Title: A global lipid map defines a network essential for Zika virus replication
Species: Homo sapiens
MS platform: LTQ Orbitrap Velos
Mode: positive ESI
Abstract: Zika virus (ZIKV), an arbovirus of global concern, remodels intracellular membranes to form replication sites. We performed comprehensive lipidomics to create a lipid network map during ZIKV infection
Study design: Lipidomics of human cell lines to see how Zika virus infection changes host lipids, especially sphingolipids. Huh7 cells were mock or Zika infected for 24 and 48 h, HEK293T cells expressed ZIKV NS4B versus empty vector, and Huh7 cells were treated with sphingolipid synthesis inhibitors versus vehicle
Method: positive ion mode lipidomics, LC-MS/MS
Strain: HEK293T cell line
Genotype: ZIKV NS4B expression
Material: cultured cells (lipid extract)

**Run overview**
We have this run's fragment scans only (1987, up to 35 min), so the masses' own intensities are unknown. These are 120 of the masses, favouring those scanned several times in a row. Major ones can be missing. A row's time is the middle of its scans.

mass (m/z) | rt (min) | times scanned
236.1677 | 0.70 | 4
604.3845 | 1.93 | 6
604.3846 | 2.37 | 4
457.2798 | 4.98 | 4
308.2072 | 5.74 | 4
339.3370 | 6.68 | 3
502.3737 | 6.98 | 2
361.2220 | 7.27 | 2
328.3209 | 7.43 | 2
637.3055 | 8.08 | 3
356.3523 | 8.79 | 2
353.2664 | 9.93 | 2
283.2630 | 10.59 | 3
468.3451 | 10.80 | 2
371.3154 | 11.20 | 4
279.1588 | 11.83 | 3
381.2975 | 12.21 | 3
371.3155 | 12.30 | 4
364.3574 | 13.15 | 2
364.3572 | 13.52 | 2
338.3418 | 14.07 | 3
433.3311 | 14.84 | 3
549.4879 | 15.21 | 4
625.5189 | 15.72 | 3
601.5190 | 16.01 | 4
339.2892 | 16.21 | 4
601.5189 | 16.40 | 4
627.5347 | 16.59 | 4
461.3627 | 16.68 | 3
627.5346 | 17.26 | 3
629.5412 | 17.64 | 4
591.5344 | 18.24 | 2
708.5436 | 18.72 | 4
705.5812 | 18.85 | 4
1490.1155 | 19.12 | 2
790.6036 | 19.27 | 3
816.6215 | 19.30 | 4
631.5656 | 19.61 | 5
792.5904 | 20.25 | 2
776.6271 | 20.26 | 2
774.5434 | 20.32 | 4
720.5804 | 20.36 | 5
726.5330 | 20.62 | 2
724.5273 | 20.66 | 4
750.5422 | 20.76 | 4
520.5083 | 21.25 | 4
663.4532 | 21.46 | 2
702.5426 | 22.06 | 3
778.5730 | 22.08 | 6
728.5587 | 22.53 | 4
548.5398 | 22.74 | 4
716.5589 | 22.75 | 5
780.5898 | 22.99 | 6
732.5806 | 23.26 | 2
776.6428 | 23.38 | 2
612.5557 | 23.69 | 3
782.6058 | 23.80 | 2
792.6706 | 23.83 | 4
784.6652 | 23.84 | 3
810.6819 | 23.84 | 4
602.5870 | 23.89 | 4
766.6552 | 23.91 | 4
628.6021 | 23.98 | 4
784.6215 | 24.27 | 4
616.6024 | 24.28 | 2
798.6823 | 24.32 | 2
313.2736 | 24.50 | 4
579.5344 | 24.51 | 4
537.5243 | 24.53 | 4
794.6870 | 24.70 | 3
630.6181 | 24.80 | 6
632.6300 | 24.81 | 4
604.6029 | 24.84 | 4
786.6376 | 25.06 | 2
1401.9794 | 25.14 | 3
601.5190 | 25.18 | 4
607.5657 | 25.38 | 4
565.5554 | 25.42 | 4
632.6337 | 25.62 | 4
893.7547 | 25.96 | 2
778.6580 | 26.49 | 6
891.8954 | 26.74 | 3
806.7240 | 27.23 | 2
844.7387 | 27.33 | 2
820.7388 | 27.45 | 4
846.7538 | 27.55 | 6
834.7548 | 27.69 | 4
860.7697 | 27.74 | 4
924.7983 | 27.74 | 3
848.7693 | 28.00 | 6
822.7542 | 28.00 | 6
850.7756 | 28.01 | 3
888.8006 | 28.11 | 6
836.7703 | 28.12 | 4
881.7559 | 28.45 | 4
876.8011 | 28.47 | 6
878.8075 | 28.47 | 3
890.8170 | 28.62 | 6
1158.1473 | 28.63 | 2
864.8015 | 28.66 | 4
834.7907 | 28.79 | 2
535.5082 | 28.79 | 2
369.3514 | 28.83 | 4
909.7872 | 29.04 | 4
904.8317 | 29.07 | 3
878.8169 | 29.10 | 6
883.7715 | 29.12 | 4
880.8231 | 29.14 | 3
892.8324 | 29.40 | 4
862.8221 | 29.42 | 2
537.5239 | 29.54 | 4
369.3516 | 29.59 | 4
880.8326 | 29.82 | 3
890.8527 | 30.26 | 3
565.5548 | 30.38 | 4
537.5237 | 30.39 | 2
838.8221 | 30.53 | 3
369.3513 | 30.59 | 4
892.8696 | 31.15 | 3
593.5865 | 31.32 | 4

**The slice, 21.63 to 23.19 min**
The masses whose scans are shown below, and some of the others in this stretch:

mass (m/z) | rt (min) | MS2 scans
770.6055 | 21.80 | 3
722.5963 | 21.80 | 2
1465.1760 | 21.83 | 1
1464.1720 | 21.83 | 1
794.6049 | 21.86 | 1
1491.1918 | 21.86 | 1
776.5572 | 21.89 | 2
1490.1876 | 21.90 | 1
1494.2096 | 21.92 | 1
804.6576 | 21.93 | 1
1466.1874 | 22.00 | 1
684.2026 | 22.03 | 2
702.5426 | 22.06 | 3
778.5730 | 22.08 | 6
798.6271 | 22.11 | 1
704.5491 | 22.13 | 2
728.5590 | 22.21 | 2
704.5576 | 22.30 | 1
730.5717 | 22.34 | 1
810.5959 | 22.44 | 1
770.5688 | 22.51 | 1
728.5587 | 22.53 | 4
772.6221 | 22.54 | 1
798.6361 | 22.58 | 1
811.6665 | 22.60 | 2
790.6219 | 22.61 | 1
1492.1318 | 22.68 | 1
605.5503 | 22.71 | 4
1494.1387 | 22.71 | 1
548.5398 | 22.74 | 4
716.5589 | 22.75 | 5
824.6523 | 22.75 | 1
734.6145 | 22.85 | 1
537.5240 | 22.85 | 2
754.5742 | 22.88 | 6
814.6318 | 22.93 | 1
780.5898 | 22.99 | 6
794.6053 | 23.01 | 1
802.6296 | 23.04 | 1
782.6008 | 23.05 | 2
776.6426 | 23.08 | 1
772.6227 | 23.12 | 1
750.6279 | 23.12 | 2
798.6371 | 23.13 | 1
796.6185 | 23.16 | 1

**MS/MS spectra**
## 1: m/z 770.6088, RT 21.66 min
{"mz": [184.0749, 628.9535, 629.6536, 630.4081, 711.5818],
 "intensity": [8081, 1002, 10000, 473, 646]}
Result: ether phosphatidylcholine; PC O-36:3; C44H84NO7P; [M+H]+.

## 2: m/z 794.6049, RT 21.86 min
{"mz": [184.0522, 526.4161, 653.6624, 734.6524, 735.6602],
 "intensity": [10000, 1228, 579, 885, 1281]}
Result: Probably PC 38:3, C46H86NO8P, as [M+H-H2O]+.

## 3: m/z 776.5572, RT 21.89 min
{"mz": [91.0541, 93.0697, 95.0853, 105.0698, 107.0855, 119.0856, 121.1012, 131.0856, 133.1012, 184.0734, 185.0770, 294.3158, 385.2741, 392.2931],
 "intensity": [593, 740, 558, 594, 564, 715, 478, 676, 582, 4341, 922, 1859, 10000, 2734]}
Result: Composition C45H79NO7P+; not identified further.

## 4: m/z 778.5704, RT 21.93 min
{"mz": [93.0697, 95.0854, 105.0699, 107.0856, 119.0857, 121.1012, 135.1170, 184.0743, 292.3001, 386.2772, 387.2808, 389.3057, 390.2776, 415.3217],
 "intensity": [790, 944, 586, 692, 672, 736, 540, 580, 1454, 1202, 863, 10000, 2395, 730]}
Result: Composition C45H81NO7P+; not identified further.

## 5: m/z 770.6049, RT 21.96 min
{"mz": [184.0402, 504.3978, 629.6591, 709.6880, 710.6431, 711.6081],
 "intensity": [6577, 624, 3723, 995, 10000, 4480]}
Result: Best ion formula, uncertain: C44H85NO7P+. A better scan would help confirm this. Some main peaks are unassigned, so the spectrum may be mixed.

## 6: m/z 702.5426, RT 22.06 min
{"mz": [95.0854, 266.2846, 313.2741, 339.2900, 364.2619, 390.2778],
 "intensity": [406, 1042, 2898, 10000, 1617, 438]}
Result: Assigned ions: 339.2900 C21H39O3+, 313.2741 C19H37O3+. Ion C39H77NO7P+, likely [M+H]+ of C39H76NO7P; structure open.

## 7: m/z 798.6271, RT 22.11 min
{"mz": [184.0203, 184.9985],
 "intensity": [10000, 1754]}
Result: Best ion formula, uncertain: C46H87NO7P+. What was isolated is the M+2 isotope of that ion.

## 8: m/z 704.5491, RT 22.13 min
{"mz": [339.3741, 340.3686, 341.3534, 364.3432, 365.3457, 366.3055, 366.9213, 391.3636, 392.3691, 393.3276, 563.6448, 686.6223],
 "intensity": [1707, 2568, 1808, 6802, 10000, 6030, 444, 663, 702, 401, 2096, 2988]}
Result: Best ion formula, uncertain: C39H77NO7P+. What was isolated is the M+2 isotope of that ion.

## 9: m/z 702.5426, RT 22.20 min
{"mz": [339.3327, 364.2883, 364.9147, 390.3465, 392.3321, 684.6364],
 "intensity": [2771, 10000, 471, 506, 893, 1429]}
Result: Best ion formula, uncertain: C39H77NO7P+. A better scan would help confirm this.

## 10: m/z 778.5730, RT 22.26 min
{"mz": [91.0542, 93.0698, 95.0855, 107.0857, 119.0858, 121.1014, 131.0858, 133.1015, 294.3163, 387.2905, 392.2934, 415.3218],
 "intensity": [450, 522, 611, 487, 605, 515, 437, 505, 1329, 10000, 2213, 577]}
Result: Assigned product ions: 392.2934 C20H43NO4P+, 387.2905 C25H39O3+. Composition C45H81NO7P+; not identified further. Class: Glycerophospholipids.

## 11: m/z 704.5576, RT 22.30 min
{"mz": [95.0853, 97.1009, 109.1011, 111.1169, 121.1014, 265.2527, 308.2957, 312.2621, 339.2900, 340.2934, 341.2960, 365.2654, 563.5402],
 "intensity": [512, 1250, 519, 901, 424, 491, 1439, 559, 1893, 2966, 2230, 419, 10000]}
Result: Ion C39H79NO7P+, likely [M+H]+ of C39H78NO7P; structure open.

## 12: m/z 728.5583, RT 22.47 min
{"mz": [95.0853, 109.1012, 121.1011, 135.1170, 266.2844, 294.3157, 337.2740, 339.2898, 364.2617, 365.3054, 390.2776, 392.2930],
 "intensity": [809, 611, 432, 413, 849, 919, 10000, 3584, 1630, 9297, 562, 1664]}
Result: Ion C41H79NO7P+, likely [M+H]+ of C41H78NO7P; structure open.

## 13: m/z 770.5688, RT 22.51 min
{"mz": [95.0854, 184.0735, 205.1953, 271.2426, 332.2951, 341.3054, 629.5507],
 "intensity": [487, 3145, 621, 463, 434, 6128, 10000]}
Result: Assigned product ions: 629.5507 C41H73O4+, 341.3054 C21H41O3+. Composition C43H81NO8P+; not identified further.

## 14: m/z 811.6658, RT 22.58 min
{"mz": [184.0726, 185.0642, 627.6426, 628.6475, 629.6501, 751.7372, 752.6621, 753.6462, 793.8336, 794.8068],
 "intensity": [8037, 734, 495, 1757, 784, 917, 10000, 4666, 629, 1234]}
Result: [M+H]+ of SM 42:3;O2, C47H91N2O6P (rule-based lipid annotation).

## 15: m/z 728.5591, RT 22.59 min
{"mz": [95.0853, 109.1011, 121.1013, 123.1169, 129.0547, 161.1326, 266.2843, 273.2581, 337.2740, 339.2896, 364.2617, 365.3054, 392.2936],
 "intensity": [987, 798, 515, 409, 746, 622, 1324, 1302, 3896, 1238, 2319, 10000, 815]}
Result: Fragments: 365.3054 C23H41O3+, 364.2617 C18H39NO4P+, 339.2896 C21H39O3+, 337.2740 C21H37O3+, 273.2581 C20H33+, 266.2843 C18H36N+. Ion C41H79NO7P+, likely [M+H]+ of C41H78NO7P; structure open.

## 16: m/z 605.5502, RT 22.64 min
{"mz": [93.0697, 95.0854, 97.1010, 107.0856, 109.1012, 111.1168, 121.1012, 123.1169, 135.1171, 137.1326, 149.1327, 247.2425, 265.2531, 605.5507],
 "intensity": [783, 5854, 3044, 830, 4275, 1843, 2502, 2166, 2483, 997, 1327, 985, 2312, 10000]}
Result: Ion C39H73O4+, likely [M+H-H2O]+ of C39H74O5; structure open.

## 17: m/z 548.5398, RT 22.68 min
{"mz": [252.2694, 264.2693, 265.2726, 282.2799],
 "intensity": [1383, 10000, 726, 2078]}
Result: Fragments: 282.2799 C18H36NO+, 264.2693 C18H34N+, 252.2694 C17H34N+. Cer 18:1;O2/18:0, C36H71NO3, [M+H-H2O]+; ceramide by its class-specific fragments.

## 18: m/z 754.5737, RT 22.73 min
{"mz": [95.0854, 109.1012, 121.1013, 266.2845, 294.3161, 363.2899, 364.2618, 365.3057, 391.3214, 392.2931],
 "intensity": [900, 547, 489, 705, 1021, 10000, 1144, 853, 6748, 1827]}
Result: Composition C43H81NO7P+; not identified further.

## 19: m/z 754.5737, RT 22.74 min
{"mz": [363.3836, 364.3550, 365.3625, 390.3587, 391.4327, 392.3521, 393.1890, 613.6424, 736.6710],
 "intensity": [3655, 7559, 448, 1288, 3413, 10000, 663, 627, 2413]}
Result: Composition C43H81NO7P+; not identified further. A better scan would help confirm this.

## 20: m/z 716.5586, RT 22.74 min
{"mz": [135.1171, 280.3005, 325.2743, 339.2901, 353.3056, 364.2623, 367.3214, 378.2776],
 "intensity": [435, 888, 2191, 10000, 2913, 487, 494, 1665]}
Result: Ion C40H79NO7P+, likely [M+H]+ of C40H78NO7P; structure open. Class: Glycerophospholipids.

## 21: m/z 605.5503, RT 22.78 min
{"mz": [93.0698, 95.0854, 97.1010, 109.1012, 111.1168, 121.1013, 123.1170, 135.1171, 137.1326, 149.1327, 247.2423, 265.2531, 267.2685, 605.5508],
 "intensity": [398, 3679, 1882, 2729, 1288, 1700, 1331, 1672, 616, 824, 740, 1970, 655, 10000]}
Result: Peaks explained: 265.2531 C18H33O+, 109.1012 C8H13+, 95.0854 C7H11+. Composition C39H73O4+; not identified further.

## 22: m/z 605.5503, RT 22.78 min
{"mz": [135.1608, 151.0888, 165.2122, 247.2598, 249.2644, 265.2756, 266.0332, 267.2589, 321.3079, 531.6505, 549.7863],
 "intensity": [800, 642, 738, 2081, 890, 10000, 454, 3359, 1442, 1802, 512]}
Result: Composition C39H73O4+; not identified further. A better scan would help confirm this. Some main peaks are unassigned, so the spectrum may be mixed.

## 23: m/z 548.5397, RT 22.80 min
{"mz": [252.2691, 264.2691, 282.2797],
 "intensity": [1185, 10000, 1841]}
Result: Fragments: 282.2797 C18H36NO+, 264.2691 C18H34N+, 252.2691 C17H34N+. The fragments point to ceramide: Cer 18:1;O2/18:0, C36H71NO3, [M+H-H2O]+.

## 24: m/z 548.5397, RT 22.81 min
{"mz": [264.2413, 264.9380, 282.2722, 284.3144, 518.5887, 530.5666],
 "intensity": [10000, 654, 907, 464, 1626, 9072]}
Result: Composition C36H70NO2+; not identified further. A better scan would help confirm this. Some main peaks are unassigned, so the spectrum may be mixed.

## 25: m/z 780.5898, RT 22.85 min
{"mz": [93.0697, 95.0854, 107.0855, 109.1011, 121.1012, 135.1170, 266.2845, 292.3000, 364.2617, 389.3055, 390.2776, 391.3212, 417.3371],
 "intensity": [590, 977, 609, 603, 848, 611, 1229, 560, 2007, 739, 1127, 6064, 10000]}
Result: Composition C45H83NO7P+; not identified further. Class: Glycerophospholipids.

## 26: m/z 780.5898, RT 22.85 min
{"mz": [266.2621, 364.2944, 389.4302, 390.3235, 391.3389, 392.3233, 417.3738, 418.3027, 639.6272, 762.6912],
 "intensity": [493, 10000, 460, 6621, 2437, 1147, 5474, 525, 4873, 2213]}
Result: Best ion formula, uncertain: C45H83NO7P+.

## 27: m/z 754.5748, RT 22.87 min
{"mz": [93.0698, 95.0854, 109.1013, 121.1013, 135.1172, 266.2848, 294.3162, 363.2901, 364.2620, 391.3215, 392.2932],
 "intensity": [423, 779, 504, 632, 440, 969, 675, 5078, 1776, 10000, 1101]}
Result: Composition C43H81NO7P+; not identified further.

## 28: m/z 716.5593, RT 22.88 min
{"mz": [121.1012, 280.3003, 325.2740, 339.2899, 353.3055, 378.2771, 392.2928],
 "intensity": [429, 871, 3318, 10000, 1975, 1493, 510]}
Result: Ion C40H79NO7P+, likely [M+H]+ of C40H78NO7P; structure open.

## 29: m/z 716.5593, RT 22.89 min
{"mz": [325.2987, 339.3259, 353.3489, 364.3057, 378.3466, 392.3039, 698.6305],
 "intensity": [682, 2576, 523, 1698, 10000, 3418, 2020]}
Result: Composition C40H79NO7P+; not identified further. A better scan would help confirm this.

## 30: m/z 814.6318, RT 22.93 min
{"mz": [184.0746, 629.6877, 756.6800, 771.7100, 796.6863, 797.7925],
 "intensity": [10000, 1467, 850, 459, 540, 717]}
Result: phosphatidylcholine; PC 38:2; C46H88NO8P; [M+H]+. Only the total of carbons and double bonds is known.

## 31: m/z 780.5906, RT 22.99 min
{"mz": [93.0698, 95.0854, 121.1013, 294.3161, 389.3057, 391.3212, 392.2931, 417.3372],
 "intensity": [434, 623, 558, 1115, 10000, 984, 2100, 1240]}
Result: Composition C45H83NO7P+; not identified further. Class: Glycerophospholipids.

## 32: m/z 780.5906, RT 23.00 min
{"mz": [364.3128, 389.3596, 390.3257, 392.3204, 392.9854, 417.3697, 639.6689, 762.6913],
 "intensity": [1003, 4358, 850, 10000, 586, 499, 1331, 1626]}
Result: Composition C45H83NO7P+; not identified further. Class: Glycerophospholipids. A better scan would help confirm this.

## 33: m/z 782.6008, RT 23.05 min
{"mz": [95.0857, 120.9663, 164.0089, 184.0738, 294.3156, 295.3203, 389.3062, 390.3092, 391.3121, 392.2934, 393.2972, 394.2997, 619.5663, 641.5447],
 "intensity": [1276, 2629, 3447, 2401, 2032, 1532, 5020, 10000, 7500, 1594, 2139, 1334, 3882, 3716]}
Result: Low-mass fragments fit 95.0857 C7H11+.

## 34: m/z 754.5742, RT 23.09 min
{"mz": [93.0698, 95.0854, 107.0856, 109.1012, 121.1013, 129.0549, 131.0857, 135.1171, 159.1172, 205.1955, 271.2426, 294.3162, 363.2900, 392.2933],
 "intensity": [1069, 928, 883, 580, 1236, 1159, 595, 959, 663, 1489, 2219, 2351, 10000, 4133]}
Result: Fragments: 392.2933 C20H43NO4P+, 363.2900 C23H39O3+, 294.3162 C20H40N+. Composition C43H81NO7P+; not identified further.

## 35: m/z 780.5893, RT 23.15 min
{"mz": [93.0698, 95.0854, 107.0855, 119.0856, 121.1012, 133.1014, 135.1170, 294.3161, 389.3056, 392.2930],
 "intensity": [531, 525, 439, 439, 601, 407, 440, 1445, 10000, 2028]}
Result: Composition C45H83NO7P+; not identified further.

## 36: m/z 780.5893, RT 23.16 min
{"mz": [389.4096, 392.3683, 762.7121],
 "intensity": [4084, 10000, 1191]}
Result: Best ion formula, uncertain: C45H83NO7P+. A better scan would help confirm this.

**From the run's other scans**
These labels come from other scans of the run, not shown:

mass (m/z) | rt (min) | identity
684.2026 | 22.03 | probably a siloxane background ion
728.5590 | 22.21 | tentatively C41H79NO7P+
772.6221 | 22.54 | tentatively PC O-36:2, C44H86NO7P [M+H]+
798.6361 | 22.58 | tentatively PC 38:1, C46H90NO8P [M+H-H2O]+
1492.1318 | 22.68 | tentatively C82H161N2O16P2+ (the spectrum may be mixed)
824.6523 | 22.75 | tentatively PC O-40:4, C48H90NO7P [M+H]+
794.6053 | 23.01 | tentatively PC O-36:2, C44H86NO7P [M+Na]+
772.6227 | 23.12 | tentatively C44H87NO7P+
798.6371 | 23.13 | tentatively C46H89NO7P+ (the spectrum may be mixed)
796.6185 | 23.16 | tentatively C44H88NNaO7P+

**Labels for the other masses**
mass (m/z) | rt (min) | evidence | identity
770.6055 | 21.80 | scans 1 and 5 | PC O-36:3, C44H84NO7P [M+H]+
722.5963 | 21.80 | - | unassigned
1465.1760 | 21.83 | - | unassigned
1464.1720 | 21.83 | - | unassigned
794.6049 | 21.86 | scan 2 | likely PC 38:3, C46H86NO8P [M+H-H2O]+
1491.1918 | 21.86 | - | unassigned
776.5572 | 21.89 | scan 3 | C45H79NO7P+
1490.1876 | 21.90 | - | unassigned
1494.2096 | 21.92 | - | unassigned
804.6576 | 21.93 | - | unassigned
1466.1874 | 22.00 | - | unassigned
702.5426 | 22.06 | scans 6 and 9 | probably C39H76NO7P [M+H]+
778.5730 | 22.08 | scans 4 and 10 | C45H81NO7P+
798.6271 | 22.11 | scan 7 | perhaps an isotope peak of C46H87NO7P+
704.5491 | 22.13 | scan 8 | perhaps an isotope peak of C39H77NO7P+
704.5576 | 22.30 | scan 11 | probably C39H78NO7P [M+H]+
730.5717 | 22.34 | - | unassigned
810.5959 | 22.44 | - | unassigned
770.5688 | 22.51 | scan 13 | C43H81NO8P+
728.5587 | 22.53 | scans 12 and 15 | probably C41H78NO7P [M+H]+
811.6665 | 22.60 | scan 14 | SM 42:3;O2, C47H91N2O6P [M+H]+
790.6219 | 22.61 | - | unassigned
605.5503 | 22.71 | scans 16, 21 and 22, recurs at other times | probably C39H74O5 [M+H-H2O]+ (perhaps background, or a peak's tail)
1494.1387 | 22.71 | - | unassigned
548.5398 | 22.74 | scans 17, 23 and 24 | Cer 18:1;O2/18:0, C36H71NO3 [M+H-H2O]+
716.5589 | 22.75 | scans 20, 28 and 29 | probably C40H78NO7P [M+H]+
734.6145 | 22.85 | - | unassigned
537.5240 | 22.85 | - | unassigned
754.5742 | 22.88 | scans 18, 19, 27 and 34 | C43H81NO7P+
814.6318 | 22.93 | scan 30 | PC 38:2, C46H88NO8P [M+H]+
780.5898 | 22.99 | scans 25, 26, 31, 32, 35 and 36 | C45H83NO7P+
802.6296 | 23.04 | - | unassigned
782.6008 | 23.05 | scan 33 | unassigned
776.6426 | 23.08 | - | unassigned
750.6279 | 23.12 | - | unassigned